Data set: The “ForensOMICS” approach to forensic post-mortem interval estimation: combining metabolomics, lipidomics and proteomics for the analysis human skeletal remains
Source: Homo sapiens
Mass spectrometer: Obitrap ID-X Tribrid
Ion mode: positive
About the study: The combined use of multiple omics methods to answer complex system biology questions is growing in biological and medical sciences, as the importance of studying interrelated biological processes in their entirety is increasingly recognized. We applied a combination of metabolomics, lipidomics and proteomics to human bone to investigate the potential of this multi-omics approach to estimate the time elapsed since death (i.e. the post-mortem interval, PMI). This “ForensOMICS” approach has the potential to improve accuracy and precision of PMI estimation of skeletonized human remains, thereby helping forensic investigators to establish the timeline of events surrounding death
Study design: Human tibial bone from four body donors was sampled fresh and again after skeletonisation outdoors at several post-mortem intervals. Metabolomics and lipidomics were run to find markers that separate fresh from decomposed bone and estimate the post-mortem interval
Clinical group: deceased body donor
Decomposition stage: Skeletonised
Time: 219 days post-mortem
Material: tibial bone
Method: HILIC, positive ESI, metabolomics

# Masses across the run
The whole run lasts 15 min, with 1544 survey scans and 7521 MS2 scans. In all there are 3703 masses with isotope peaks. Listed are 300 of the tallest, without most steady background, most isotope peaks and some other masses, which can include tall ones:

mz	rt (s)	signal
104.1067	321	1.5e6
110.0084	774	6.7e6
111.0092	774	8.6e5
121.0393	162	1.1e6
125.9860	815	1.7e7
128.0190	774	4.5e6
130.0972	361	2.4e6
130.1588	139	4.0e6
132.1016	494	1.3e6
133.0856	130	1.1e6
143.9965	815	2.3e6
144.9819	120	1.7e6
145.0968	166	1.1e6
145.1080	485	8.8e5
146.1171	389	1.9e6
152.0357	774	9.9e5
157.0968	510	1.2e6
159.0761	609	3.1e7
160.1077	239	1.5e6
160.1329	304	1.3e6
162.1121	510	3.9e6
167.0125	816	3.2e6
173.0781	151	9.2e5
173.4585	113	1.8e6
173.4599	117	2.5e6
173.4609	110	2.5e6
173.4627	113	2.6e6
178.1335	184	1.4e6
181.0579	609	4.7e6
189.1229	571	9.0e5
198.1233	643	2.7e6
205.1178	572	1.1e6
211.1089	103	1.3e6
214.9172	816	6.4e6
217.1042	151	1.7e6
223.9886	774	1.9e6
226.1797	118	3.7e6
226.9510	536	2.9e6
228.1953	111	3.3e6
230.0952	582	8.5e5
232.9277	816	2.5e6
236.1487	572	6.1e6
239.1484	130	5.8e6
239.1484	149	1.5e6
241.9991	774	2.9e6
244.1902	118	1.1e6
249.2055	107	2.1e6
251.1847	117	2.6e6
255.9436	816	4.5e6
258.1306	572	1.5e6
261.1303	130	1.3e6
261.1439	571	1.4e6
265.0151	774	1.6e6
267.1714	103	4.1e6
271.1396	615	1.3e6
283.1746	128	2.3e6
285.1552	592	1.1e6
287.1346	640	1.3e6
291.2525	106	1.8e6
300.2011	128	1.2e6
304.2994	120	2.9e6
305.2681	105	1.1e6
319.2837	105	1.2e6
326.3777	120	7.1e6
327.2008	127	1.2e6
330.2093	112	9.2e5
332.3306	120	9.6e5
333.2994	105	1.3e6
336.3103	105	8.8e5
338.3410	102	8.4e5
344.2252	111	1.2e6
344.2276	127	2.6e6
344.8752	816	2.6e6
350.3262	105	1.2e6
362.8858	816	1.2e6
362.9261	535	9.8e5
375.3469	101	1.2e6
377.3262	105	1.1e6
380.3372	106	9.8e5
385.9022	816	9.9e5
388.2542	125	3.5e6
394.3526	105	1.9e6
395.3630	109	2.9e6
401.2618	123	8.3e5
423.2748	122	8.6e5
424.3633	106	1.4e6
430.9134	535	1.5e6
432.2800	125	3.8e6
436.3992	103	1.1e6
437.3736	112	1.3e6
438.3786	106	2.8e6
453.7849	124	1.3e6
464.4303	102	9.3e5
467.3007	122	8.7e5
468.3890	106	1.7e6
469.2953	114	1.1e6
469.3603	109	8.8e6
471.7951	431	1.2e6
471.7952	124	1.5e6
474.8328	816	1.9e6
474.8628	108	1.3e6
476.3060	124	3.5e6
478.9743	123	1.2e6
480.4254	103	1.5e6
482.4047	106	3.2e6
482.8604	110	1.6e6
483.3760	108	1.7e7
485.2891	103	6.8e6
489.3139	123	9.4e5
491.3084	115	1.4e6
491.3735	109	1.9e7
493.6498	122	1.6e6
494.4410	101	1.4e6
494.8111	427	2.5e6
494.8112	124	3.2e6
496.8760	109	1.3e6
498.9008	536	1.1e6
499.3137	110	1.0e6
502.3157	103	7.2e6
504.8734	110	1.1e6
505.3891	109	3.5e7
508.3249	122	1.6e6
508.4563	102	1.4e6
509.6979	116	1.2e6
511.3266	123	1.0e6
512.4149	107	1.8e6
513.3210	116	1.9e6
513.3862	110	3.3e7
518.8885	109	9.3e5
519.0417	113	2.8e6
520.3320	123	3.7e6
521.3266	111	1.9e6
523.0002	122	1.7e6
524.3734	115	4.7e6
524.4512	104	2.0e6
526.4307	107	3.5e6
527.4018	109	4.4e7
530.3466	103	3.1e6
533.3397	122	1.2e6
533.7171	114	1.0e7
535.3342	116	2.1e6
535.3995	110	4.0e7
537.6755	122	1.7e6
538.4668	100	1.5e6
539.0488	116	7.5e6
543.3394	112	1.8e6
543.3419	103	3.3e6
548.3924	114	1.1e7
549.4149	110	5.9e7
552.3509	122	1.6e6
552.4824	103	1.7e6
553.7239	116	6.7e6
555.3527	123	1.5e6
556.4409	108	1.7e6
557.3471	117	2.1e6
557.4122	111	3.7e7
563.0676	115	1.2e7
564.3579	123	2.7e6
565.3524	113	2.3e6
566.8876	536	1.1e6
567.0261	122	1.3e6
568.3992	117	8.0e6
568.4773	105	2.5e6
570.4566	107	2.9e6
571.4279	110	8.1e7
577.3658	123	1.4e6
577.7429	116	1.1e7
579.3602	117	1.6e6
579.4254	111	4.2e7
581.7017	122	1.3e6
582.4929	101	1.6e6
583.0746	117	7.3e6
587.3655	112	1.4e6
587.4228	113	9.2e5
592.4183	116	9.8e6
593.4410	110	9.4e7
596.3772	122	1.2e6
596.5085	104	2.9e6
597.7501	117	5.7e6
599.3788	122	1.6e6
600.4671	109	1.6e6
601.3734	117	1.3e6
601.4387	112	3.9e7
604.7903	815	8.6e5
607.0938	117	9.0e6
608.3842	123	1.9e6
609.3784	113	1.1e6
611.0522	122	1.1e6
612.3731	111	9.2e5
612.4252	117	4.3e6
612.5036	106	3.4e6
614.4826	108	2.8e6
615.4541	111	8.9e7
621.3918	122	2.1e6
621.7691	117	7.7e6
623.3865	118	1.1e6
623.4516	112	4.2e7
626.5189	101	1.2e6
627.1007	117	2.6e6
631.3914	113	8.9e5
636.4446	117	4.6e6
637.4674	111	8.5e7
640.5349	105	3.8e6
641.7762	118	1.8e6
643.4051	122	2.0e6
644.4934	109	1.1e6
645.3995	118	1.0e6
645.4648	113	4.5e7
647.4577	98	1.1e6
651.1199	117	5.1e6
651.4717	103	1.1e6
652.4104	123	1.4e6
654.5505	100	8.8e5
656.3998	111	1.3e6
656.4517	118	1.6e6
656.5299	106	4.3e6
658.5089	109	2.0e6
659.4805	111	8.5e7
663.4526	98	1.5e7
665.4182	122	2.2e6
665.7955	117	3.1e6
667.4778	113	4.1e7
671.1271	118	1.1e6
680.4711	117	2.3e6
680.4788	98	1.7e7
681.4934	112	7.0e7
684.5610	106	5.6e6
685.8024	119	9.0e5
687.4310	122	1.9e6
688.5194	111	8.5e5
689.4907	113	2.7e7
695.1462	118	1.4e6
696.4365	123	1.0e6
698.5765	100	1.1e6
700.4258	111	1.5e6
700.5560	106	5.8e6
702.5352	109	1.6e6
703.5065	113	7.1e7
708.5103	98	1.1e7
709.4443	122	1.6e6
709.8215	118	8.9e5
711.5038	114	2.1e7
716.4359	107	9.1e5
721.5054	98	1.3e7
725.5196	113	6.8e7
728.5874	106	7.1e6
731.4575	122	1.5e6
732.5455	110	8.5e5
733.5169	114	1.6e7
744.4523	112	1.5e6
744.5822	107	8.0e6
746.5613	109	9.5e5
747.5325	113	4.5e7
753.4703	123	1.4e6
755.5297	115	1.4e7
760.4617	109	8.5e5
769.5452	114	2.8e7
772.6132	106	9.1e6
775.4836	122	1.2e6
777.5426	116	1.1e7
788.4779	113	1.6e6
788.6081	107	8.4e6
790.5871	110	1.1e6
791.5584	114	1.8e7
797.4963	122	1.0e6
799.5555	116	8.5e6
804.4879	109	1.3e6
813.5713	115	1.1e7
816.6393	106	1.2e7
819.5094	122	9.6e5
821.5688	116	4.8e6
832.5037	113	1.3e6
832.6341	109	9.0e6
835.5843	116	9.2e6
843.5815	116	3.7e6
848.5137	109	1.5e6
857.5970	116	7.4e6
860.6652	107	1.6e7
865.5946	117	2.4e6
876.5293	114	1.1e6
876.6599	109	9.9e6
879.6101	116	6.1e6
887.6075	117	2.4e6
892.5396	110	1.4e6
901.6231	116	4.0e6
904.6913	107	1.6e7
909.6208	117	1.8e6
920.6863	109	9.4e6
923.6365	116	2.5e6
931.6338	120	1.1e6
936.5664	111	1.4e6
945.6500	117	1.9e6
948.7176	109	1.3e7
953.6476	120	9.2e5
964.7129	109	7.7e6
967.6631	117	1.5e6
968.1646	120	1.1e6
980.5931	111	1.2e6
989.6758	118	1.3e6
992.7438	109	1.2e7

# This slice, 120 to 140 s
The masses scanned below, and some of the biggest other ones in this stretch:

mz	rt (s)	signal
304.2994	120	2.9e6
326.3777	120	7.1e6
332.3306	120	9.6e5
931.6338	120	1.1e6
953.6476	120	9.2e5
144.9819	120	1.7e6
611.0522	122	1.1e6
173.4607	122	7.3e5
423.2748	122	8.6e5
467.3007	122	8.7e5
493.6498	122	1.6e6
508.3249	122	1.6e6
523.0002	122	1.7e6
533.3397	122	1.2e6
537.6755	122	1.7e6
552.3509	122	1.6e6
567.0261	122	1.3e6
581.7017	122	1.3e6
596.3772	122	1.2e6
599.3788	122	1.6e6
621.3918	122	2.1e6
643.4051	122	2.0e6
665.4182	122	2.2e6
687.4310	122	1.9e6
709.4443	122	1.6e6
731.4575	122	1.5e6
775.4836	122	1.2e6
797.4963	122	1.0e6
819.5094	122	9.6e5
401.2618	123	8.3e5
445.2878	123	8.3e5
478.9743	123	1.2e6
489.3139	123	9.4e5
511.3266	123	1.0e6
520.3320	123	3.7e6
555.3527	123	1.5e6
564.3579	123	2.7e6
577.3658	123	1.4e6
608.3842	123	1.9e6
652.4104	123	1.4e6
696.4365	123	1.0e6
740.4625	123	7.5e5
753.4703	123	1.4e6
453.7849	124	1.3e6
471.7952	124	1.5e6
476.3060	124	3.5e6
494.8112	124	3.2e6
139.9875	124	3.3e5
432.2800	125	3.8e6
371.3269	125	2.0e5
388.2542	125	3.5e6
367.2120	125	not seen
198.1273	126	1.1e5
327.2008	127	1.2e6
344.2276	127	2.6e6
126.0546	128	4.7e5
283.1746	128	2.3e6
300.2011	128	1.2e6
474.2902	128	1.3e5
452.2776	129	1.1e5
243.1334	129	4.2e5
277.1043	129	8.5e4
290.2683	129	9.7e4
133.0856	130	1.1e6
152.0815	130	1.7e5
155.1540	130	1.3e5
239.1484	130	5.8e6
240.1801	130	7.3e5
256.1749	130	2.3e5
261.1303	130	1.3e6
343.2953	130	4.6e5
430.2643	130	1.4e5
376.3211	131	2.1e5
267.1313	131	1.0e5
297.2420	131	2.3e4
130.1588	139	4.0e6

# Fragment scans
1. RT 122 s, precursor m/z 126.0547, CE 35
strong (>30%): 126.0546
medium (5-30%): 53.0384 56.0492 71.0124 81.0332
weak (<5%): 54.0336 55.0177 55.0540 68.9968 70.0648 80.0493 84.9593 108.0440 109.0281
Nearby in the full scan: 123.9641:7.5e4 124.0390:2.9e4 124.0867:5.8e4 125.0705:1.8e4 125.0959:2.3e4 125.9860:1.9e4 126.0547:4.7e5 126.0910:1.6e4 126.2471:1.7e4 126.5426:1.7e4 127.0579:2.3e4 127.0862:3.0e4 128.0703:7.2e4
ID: Likely formula C6H7NO2 ([M+H]+, ion C6H8NO2+).
Candidates for C6H7NO2 [M+H]+, with the chance of each:
0.06 2-methyl-4H-1,4-oxazepin-5-one, CC1=CNC(=O)C=CO1
0.04 Cc1occc(=O)c1N (in silico)
0.03 Cc1c(N)occc1=O (in silico)
0.87 none of these
Annotated peaks:
126.0546 C6H8NO2+ (precursor)
109.0281 C6H5O2+ loss of NH3
108.0440 C6H6NO+ loss of H2O
81.0332 C5H5O+ loss of CH3NO
80.0493 C5H6N+ loss of CH2O2
71.0124 C3H3O2+ loss of C3H5N
70.0648 C4H8N+ loss of C2O2
68.9968 C3HO2+ loss of C3H7N
56.0492 C3H6N+ loss of C3H2O2
55.0540 C4H7+ loss of C2HNO2
55.0177 C3H3O+ loss of C3H5NO
54.0336 C3H4N+ loss of C3H4O2
53.0384 C4H5+ loss of C2H3NO2

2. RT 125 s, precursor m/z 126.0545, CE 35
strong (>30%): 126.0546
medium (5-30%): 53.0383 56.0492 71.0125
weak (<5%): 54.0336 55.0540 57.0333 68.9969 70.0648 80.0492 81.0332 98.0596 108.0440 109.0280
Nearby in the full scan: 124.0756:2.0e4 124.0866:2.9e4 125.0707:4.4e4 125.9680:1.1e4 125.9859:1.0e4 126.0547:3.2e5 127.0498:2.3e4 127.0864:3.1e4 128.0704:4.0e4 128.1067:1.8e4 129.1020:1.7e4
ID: Likely formula C6H7NO2 ([M+H]+, ion C6H8NO2+).
Candidates for C6H7NO2 [M+H]+, with the chance of each:
0.06 2-methyl-4H-1,4-oxazepin-5-one, CC1=CNC(=O)C=CO1
0.04 Cc1occc(=O)c1N (in silico)
0.03 Cc1c(N)occc1=O (in silico)
0.87 none of these
Annotated peaks:
126.0546 C6H8NO2+ (precursor)
109.0280 C6H5O2+ loss of NH3
108.0440 C6H6NO+ loss of H2O
98.0596 C5H8NO+ loss of CO
81.0332 C5H5O+ loss of CH3NO
80.0492 C5H6N+ loss of CH2O2
71.0125 C3H3O2+ loss of C3H5N
70.0648 C4H8N+ loss of C2O2
68.9969 C3HO2+ loss of C3H7N
57.0333 C3H5O+ loss of C3H3NO
56.0492 C3H6N+ loss of C3H2O2
55.0540 C4H7+ loss of C2HNO2
54.0336 C3H4N+ loss of C3H4O2
53.0383 C4H5+ loss of C2H3NO2

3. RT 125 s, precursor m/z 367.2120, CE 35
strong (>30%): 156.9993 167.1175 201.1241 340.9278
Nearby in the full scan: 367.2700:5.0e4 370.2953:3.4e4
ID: Best ion formula, uncertain: C20H31O6+. This scan alone may not settle the call. Much of the strong signal is not assigned to this ion.

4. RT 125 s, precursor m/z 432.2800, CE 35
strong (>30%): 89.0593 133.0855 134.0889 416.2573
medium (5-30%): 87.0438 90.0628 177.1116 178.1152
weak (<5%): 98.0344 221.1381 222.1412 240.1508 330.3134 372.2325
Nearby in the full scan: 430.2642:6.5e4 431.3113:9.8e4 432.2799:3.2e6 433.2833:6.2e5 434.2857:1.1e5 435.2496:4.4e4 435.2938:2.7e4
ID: Nonaethylene glycol, OCCOCCOCCOCCOCCOCCOCCOCCOCCO or a close isomer (C18H38O10, [M+NH4]+). Likely class: Organooxygen compounds.
Candidates for C18H38O10 [M+NH4]+, with the chance of each:
0.43 Nonaethylene glycol, OCCOCCOCCOCCOCCOCCOCCOCCOCCO
0.57 none of these
Annotated peaks:
221.1381 C10H21O5+
177.1116 C8H17O4+
133.0855 C6H13O3+
89.0593 C4H9O2+
87.0438 C4H7O2+

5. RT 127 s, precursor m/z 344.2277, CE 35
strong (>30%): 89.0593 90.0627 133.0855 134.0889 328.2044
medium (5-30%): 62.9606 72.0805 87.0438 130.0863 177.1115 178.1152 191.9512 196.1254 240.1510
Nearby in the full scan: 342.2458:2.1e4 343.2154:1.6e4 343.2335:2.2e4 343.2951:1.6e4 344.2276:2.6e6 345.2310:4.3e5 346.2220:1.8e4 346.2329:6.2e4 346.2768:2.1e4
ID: heptaethylene glycol, OCCOCCOCCOCCOCCOCCOCCO or a close isomer (C14H30O8, [M+NH4]+). Likely class: Organooxygen compounds.
Candidates for C14H30O8 [M+NH4]+, with the chance of each:
0.41 heptaethylene glycol, OCCOCCOCCOCCOCCOCCOCCO
0.59 none of these
Annotated peaks:
177.1115 C8H17O4+
133.0855 C6H13O3+
89.0593 C4H9O2+
87.0438 C4H7O2+

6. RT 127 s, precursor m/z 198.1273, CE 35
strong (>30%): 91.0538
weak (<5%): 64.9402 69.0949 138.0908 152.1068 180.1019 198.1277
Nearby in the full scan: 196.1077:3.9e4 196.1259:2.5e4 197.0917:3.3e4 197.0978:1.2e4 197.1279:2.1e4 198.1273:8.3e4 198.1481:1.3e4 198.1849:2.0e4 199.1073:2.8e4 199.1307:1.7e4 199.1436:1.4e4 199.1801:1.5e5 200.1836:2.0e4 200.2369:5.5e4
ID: Composition C14H16N+; not identified further. Likely class: Benzene and substituted derivatives.
Annotated peaks:
198.1277 C14H16N+ (precursor)
91.0538 C7H7+

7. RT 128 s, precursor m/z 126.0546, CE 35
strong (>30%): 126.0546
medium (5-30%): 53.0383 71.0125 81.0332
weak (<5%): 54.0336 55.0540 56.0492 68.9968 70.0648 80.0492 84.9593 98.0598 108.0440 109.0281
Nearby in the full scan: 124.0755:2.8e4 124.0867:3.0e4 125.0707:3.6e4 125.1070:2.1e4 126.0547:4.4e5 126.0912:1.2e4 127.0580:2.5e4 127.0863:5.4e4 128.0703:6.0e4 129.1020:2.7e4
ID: Likely formula C6H7NO2 ([M+H]+, ion C6H8NO2+).
Candidates for C6H7NO2 [M+H]+, with the chance of each:
0.06 2-methyl-4H-1,4-oxazepin-5-one, CC1=CNC(=O)C=CO1
0.04 Cc1occc(=O)c1N (in silico)
0.03 Cc1c(N)occc1=O (in silico)
0.87 none of these
Annotated peaks:
126.0546 C6H8NO2+ (precursor)
109.0281 C6H5O2+ loss of NH3
108.0440 C6H6NO+ loss of H2O
98.0598 C5H8NO+ loss of CO
81.0332 C5H5O+ loss of CH3NO
80.0492 C5H6N+ loss of CH2O2
71.0125 C3H3O2+ loss of C3H5N
70.0648 C4H8N+ loss of C2O2
68.9968 C3HO2+ loss of C3H7N
56.0492 C3H6N+ loss of C3H2O2
55.0540 C4H7+ loss of C2HNO2
54.0336 C3H4N+ loss of C3H4O2
53.0383 C4H5+ loss of C2H3NO2

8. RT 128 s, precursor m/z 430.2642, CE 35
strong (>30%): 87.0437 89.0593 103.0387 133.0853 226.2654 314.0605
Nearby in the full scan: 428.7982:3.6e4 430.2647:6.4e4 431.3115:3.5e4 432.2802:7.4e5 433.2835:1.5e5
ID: Likely formula C18H36O10 ([M+NH4]+, ion C18H40NO10+).
Candidates for C18H36O10 [M+NH4]+, with the chance of each:
0.19 CC(=O)OCCOCCOCCOCCOCCOCCOCCOCCO (in silico)
0.04 OCCOCCOCCOC=COCCOCCOCCOCCOCCO
0.77 none of these
Annotated peaks:
133.0853 C6H13O3+
103.0387 C4H7O3+
89.0593 C4H9O2+
87.0437 C4H7O2+

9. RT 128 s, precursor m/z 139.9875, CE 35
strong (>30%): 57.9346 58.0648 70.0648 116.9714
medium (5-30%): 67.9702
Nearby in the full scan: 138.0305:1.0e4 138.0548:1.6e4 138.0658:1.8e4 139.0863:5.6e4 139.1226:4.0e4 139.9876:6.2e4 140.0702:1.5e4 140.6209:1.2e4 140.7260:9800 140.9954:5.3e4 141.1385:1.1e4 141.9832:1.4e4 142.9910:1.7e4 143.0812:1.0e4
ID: Likely inorganic or metal-containing ion.

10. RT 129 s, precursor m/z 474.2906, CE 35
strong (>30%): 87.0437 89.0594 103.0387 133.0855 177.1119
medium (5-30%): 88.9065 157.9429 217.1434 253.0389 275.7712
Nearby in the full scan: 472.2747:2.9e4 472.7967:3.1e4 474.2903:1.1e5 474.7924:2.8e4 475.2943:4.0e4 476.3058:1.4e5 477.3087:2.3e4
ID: Likely formula C20H40O11 ([M+NH4]+, ion C20H44NO11+).
Candidates for C20H40O11 [M+NH4]+, with the chance of each:
0.13 CCOC(=O)COCCOCCOCCOCCOCCOCCOCCOCCO (in silico)
0.06 COC(=O)CCOCCOCCOCCOCCOCCOCCOCCOCCO
0.81 none of these
Annotated peaks:
217.1434 C11H21O4+
177.1119 C8H17O4+
133.0855 C6H13O3+
103.0387 C4H7O3+
89.0594 C4H9O2+
87.0437 C4H7O2+

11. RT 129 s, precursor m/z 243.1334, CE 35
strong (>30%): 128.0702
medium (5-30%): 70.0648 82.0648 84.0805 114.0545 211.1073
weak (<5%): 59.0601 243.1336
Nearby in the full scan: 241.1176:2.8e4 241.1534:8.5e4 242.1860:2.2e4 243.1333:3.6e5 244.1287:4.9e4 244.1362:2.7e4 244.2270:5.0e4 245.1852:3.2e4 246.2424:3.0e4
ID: Likely formula C11H18N2O4 ([M+H]+, ion C11H19N2O4+). Likely class: Carboxylic acids and derivatives.
Candidates for C11H18N2O4 [M+H]+, with the chance of each:
0.43 COC(=O)N1CCCC1C(=O)N1CCOCC1
0.57 none of these
Annotated peaks:
243.1336 C11H19N2O4+ (precursor)
211.1073 C10H15N2O3+ loss of CH4O
128.0702 C6H10NO2+
114.0545 C5H8NO2+
84.0805 C5H10N+
82.0648 C5H8N+
70.0648 C4H8N+

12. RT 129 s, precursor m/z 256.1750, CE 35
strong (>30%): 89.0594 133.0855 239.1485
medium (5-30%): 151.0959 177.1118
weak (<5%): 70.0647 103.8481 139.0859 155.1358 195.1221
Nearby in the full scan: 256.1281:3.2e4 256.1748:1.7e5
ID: C10H22O6, seen as [M+NH4]+; assigned to pentaethylene glycol, OCCOCCOCCOCCOCCO. Likely class: Organooxygen compounds.
Candidates for C10H22O6 [M+NH4]+, with the chance of each:
0.91 pentaethylene glycol, OCCOCCOCCOCCOCCO
0.09 none of these
Annotated peaks:
239.1485 C10H23O6+ loss of NH3
177.1118 C8H17O4+ from *CCOCCOCCOCCO
151.0959 C6H15O4+ from *OCCOCCOCCO
133.0855 C6H13O3+ from *CCOCCOCCO
89.0594 C4H9O2+ from *CCOCCO

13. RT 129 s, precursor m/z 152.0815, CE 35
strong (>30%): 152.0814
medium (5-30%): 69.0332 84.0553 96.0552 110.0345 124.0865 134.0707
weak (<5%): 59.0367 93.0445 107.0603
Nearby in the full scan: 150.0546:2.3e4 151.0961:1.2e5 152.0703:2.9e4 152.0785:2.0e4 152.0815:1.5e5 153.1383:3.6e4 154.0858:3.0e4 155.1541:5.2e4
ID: Likely formula C7H9N3O ([M+H]+, ion C7H10N3O+).
Annotated peaks:
152.0814 C7H10N3O+ (precursor)
134.0707 C7H8N3+ loss of H2O
124.0865 C6H10N3+ loss of CO
110.0345 C4H4N3O+ loss of C3H6
107.0603 C6H7N2+ loss of CH3NO
96.0552 C4H6N3+ loss of C3H4O
93.0445 C5H5N2+ loss of C2H5NO
84.0553 C3H6N3+ loss of C4H4O
69.0332 C4H5O+ loss of C3H5N3

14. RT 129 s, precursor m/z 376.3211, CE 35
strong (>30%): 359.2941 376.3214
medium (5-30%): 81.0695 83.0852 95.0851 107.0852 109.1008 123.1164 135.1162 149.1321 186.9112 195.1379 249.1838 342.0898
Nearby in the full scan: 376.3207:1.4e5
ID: Composition C24H42NO2+; not identified further. Likely class: Steroids and steroid derivatives.
Annotated peaks:
376.3214 C24H42NO2+ (precursor)
359.2941 C24H39O2+ loss of NH3
249.1838 C16H25O2+
195.1379 C12H19O2+
149.1321 C11H17+
135.1162 C10H15+
123.1164 C9H15+
109.1008 C8H13+
107.0852 C8H11+
95.0851 C7H11+
83.0852 C6H11+
81.0695 C6H9+

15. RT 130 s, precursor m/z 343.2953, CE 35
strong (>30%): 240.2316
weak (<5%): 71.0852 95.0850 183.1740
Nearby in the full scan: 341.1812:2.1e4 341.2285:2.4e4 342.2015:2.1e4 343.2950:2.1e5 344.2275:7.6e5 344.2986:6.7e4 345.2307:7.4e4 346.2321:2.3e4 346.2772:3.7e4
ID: C19H39N2O3, seen as [M]+. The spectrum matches Lauramidopropyl betaine, C(C(=O)O)[N+](C)(C)CCCNC(=O)CCCCCCCCCCC (MSI level 2). Branching and double-bond position are not determined by this spectrum. (Organic acids and derivatives > Carboxylic acids and derivatives).
Annotated peaks:
240.2316 C15H30NO+
95.0850 C7H11+
71.0852 C5H11+

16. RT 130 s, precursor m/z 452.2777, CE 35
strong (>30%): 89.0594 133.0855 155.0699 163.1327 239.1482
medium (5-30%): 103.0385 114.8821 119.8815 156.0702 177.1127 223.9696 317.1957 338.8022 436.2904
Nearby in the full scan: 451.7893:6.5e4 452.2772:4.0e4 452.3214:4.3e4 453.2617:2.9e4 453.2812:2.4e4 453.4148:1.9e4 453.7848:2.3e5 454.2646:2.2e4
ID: No confident match or formula. The spectrum may be mixed.

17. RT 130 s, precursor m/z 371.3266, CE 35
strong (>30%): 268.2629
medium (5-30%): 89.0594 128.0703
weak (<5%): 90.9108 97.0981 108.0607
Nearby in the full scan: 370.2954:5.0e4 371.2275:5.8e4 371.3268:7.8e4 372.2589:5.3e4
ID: Best ion formula, uncertain: C21H43N2O3+.
Annotated peaks:
268.2629 C17H34NO+
128.0703 C6H10NO2+

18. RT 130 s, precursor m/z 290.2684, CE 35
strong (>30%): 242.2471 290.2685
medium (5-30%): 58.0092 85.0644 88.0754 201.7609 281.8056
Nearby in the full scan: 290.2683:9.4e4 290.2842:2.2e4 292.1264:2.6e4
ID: Best ion formula, uncertain: C16H36NO3+.
Candidates for C16H32O3 [M+NH4]+, with the chance of each:
0.25 16-hydroxypalmitic acid, O=C(O)CCCCCCCCCCCCCCCO
0.75 none of these
Annotated peaks:
290.2685 C16H36NO3+ (precursor)
242.2471 C15H32NO+ loss of CH4O2
88.0754 C4H10NO+
85.0644 C5H9O+

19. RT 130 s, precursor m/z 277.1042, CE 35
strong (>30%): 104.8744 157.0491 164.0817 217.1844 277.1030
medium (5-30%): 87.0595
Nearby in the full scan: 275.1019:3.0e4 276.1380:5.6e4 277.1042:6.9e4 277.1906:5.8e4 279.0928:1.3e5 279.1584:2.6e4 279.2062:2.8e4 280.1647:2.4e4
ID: Elutes with scan 12, and the two masses fit one molecule, C10H22O6, as [M+NH4]+ there and [M+K]+ here. So this ion is probably C10H22KO6+.

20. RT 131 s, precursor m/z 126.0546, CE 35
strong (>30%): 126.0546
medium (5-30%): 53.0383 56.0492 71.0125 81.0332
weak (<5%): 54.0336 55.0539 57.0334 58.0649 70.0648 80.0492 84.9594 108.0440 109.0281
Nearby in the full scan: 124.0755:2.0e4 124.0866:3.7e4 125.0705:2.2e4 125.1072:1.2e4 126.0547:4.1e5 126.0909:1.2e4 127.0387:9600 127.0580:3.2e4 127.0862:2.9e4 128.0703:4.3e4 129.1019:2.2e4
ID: Likely formula C6H7NO2 ([M+H]+, ion C6H8NO2+).
Candidates for C6H7NO2 [M+H]+, with the chance of each:
0.06 2-methyl-4H-1,4-oxazepin-5-one, CC1=CNC(=O)C=CO1
0.04 Cc1occc(=O)c1N (in silico)
0.03 Cc1c(N)occc1=O (in silico)
0.87 none of these
Annotated peaks:
126.0546 C6H8NO2+ (precursor)
109.0281 C6H5O2+ loss of NH3
108.0440 C6H6NO+ loss of H2O
81.0332 C5H5O+ loss of CH3NO
80.0492 C5H6N+ loss of CH2O2
71.0125 C3H3O2+ loss of C3H5N
70.0648 C4H8N+ loss of C2O2
57.0334 C3H5O+ loss of C3H3NO
56.0492 C3H6N+ loss of C3H2O2
55.0539 C4H7+ loss of C2HNO2
54.0336 C3H4N+ loss of C3H4O2
53.0383 C4H5+ loss of C2H3NO2

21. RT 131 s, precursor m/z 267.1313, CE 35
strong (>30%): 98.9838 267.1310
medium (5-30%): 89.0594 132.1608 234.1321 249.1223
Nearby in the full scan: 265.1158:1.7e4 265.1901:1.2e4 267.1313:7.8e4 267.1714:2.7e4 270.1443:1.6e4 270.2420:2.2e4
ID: Ranked ion formulas (unconfirmed): C11H20N2NaO4+ 0.09.

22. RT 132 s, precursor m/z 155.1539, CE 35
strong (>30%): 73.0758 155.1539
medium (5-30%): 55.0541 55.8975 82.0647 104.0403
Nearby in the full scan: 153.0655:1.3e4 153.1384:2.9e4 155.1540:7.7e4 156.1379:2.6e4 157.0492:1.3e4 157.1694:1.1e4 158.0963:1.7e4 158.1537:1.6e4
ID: Likely formula C9H18N2 ([M+H]+, ion C9H19N2+). Likely class: Organonitrogen compounds.
Candidates for C9H18N2 [M+H]+, with the chance of each:
0.08 N-cyclohexyl-N-methylethanimidamide, CC(=N)N(C)C1CCCCC1
0.03 N'-cyclohexyl-N,N-dimethylmethanimidamide, CN(C)C=NC1CCCCC1
0.89 none of these
Annotated peaks:
155.1539 C9H19N2+ (precursor)
82.0647 C5H8N+ loss of C4H11N
73.0758 C3H9N2+ loss of C6H10
55.0541 C4H7+

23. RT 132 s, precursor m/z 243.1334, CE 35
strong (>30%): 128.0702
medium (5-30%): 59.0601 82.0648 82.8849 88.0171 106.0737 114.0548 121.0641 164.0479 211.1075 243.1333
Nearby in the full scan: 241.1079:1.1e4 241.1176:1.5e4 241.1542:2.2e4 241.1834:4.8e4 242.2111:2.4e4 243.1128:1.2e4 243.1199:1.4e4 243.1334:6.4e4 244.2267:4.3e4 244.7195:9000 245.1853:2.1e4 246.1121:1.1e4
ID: Likely formula C11H18N2O4 ([M+H]+, ion C11H19N2O4+). Likely class: Carboxylic acids and derivatives.
Candidates for C11H18N2O4 [M+H]+, with the chance of each:
0.43 COC(=O)N1CCCC1C(=O)N1CCOCC1
0.57 none of these
Annotated peaks:
243.1333 C11H19N2O4+ (precursor)
211.1075 C10H15N2O3+ loss of CH4O
128.0702 C6H10NO2+
121.0641 C8H9O+
114.0548 C5H8NO2+
82.0648 C5H8N+
59.0601 C2H7N2+

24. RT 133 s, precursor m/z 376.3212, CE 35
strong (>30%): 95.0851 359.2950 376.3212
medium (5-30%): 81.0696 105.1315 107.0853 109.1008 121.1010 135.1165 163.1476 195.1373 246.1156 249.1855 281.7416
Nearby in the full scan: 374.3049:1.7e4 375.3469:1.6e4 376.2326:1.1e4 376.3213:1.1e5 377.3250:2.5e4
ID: Best ion formula, uncertain: C24H42NO2+.
Annotated peaks:
376.3212 C24H42NO2+ (precursor)
195.1373 C12H19O2+
163.1476 C12H19+
135.1165 C10H15+
121.1010 C9H13+
109.1008 C8H13+
107.0853 C8H11+
95.0851 C7H11+
81.0696 C6H9+

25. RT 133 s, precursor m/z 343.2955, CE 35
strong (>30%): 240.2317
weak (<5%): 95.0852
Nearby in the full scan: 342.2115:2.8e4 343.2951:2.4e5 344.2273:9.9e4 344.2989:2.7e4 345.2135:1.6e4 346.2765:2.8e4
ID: Composition C19H39N2O3+; not identified further. Likely class: Carboxylic acids and derivatives.
Annotated peaks:
240.2317 C15H30NO+
95.0852 C7H11+

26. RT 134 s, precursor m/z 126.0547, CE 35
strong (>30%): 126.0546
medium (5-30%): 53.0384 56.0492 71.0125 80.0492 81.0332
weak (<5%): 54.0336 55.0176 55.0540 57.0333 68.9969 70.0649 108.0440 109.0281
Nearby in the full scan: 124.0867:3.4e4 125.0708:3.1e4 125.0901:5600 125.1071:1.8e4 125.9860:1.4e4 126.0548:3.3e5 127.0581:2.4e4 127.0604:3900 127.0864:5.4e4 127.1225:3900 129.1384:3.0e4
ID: Composition C6H8NO2+; not identified further.
Annotated peaks:
126.0546 C6H8NO2+ (precursor)
109.0281 C6H5O2+ loss of NH3
108.0440 C6H6NO+ loss of H2O
81.0332 C5H5O+ loss of CH3NO
80.0492 C5H6N+ loss of CH2O2
71.0125 C3H3O2+ loss of C3H5N
70.0649 C4H8N+ loss of C2O2
68.9969 C3HO2+ loss of C3H7N
57.0333 C3H5O+ loss of C3H3NO
56.0492 C3H6N+ loss of C3H2O2
55.0540 C4H7+ loss of C2HNO2
55.0176 C3H3O+ loss of C3H5NO
54.0336 C3H4N+ loss of C3H4O2
53.0384 C4H5+ loss of C2H3NO2

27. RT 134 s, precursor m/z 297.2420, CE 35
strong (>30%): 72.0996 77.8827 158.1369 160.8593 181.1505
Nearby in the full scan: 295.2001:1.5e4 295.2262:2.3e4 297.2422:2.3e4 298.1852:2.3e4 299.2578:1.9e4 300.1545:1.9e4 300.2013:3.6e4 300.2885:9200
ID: Best ion formula, uncertain: C18H33O3+. Much of the strong signal is not assigned to this ion.

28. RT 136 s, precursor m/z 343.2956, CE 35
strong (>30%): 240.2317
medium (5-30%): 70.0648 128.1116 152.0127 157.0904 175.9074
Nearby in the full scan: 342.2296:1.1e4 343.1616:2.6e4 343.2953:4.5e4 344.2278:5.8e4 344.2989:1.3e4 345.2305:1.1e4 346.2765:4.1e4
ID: Best ion formula, uncertain: C19H39N2O3+. Likely class: Carboxylic acids and derivatives.
Annotated peaks:
240.2317 C15H30NO+
70.0648 C4H8N+

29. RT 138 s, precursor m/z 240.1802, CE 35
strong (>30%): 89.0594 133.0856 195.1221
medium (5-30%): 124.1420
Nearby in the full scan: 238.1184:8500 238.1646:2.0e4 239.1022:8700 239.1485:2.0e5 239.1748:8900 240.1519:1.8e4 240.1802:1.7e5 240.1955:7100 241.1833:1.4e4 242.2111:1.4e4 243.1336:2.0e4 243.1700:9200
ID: Best ion formula, uncertain: C10H26NO5+.
Candidates for C10H22O5 [M+NH4]+, with the chance of each:
0.10 3,6,9,12-Tetraoxatetradecan-1-ol, CCOCCOCCOCCOCCO
0.90 none of these
Annotated peaks:
195.1221 C8H19O5+ loss of C2H7N
89.0594 C4H9O2+

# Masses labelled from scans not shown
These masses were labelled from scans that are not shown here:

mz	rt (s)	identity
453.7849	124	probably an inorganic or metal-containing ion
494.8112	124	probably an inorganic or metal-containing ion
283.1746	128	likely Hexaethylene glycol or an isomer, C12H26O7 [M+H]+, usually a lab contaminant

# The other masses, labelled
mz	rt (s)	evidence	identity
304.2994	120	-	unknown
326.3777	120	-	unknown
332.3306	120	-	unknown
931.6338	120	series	probably an ethoxylated polymer, in a series 44.026 Da apart in neutral mass
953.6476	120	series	probably an ethoxylated polymer, in a series 44.026 Da apart in neutral mass
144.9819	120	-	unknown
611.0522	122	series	probably an ethoxylated polymer, in a series 44.026 Da apart in neutral mass
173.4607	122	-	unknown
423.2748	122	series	probably an ethoxylated polymer, in a series 44.026 Da apart in neutral mass
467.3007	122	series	probably an ethoxylated polymer, in a series 44.026 Da apart in neutral mass
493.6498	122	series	probably an ethoxylated polymer, in a series 44.026 Da apart in neutral mass
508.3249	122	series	probably an ethoxylated polymer, in a series 44.026 Da apart in neutral mass
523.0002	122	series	probably an ethoxylated polymer, in a series 44.026 Da apart in neutral mass
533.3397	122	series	probably an ethoxylated polymer, in a series 44.026 Da apart in neutral mass
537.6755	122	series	probably an ethoxylated polymer, in a series 44.026 Da apart in neutral mass
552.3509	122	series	probably an ethoxylated polymer, in a series 44.026 Da apart in neutral mass
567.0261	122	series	probably an ethoxylated polymer, in a series 44.026 Da apart in neutral mass
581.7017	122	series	probably an ethoxylated polymer, in a series 44.026 Da apart in neutral mass
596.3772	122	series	probably an ethoxylated polymer, in a series 44.026 Da apart in neutral mass
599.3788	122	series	probably an ethoxylated polymer, in a series 44.026 Da apart in neutral mass
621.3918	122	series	probably an ethoxylated polymer, in a series 44.026 Da apart in neutral mass
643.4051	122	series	probably an ethoxylated polymer, in a series 44.026 Da apart in neutral mass
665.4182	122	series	probably an ethoxylated polymer, in a series 44.026 Da apart in neutral mass
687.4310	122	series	probably an ethoxylated polymer, in a series 44.026 Da apart in neutral mass
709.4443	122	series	probably an ethoxylated polymer, in a series 44.026 Da apart in neutral mass
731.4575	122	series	probably an ethoxylated polymer, in a series 44.026 Da apart in neutral mass
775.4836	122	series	probably an ethoxylated polymer, in a series 44.026 Da apart in neutral mass
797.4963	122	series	probably an ethoxylated polymer, in a series 44.026 Da apart in neutral mass
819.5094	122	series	probably an ethoxylated polymer, in a series 44.026 Da apart in neutral mass
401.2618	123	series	probably an ethoxylated polymer, in a series 44.026 Da apart in neutral mass
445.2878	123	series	probably an ethoxylated polymer, in a series 44.026 Da apart in neutral mass
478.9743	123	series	probably an ethoxylated polymer, in a series 44.026 Da apart in neutral mass
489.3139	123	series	probably an ethoxylated polymer, in a series 44.026 Da apart in neutral mass
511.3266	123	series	probably an ethoxylated polymer, in a series 44.026 Da apart in neutral mass
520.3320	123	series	probably an ethoxylated polymer, in a series 44.026 Da apart in neutral mass
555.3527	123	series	probably an ethoxylated polymer, in a series 44.026 Da apart in neutral mass
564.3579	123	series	probably an ethoxylated polymer, in a series 44.026 Da apart in neutral mass
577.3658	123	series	probably an ethoxylated polymer, in a series 44.026 Da apart in neutral mass
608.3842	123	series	probably an ethoxylated polymer, in a series 44.026 Da apart in neutral mass
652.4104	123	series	probably an ethoxylated polymer, in a series 44.026 Da apart in neutral mass
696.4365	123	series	probably an ethoxylated polymer, in a series 44.026 Da apart in neutral mass
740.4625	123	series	probably an ethoxylated polymer, in a series 44.026 Da apart in neutral mass
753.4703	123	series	probably an ethoxylated polymer, in a series 44.026 Da apart in neutral mass
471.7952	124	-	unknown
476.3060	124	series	probably an ethoxylated polymer, in a series 44.026 Da apart in neutral mass
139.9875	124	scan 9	probably an inorganic or metal-containing ion
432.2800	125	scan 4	Nonaethylene glycol or an isomer, C18H38O10 [M+NH4]+, usually a lab contaminant
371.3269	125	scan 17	tentatively C21H43N2O3+
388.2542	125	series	probably an ethoxylated polymer, in a series 44.026 Da apart in neutral mass
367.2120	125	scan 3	tentatively C20H31O6+ (the spectrum may be mixed) (not in the survey scan, so doubtful)
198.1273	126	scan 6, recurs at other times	C14H16N+ (perhaps background, or a peak's tail)
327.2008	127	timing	probably [M+H]+ of the molecule that gives 344.2276 (heptaethylene glycol or an isomer), usually a lab contaminant
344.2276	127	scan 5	heptaethylene glycol or an isomer, C14H30O8 [M+NH4]+, usually a lab contaminant
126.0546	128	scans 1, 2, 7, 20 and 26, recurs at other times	probably C6H7NO2 [M+H]+ (perhaps background, or a peak's tail)
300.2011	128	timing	probably [M+NH4]+ of the molecule that gives 283.1746 (likely Hexaethylene glycol or an isomer), usually a lab contaminant
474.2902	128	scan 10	probably C20H40O11 [M+NH4]+
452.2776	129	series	probably an ethoxylated polymer, in a series 44.026 Da apart in neutral mass
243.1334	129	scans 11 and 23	probably C11H18N2O4 [M+H]+
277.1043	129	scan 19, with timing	probably [M+K]+ of the molecule that gives 256.1749 (pentaethylene glycol), usually a lab contaminant
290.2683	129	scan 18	tentatively C16H36NO3+
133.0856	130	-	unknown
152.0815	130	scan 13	probably C7H9N3O [M+H]+
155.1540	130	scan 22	probably C9H18N2 [M+H]+
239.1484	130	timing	probably [M+H]+ of the molecule that gives 256.1749 (pentaethylene glycol), usually a lab contaminant
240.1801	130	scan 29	tentatively C10H26NO5+
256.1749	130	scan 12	pentaethylene glycol, C10H22O6 [M+NH4]+, usually a lab contaminant
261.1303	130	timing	probably [M+Na]+ of the molecule that gives 256.1749 (pentaethylene glycol), usually a lab contaminant
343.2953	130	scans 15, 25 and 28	putatively Lauramidopropyl betaine or an isomer, C19H39N2O3 [M]+, usually a lab contaminant
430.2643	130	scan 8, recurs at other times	probably C18H36O10 [M+NH4]+ (perhaps background, or a peak's tail)
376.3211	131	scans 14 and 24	C24H42NO2+
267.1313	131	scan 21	unknown
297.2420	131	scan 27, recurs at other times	tentatively C18H33O3+ (the spectrum may be mixed) (perhaps background, or a peak's tail)
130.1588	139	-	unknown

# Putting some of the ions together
- At 127 s, 2 masses probably come from one molecule, heptaethylene glycol or an isomer (C14H30O8), usually a lab contaminant: 344.2276 [M+NH4]+ and 327.2008 [M+H]+.
- At 128 s, 2 masses probably come from one molecule, likely Hexaethylene glycol or an isomer (C12H26O7), usually a lab contaminant: 283.1746 [M+H]+ and 300.2011 [M+NH4]+.
- At 130 s, 4 masses probably come from one molecule, pentaethylene glycol (C10H22O6), usually a lab contaminant: 256.1749 [M+NH4]+, 239.1484 [M+H]+, 261.1303 [M+Na]+ and 277.1043 [M+K]+.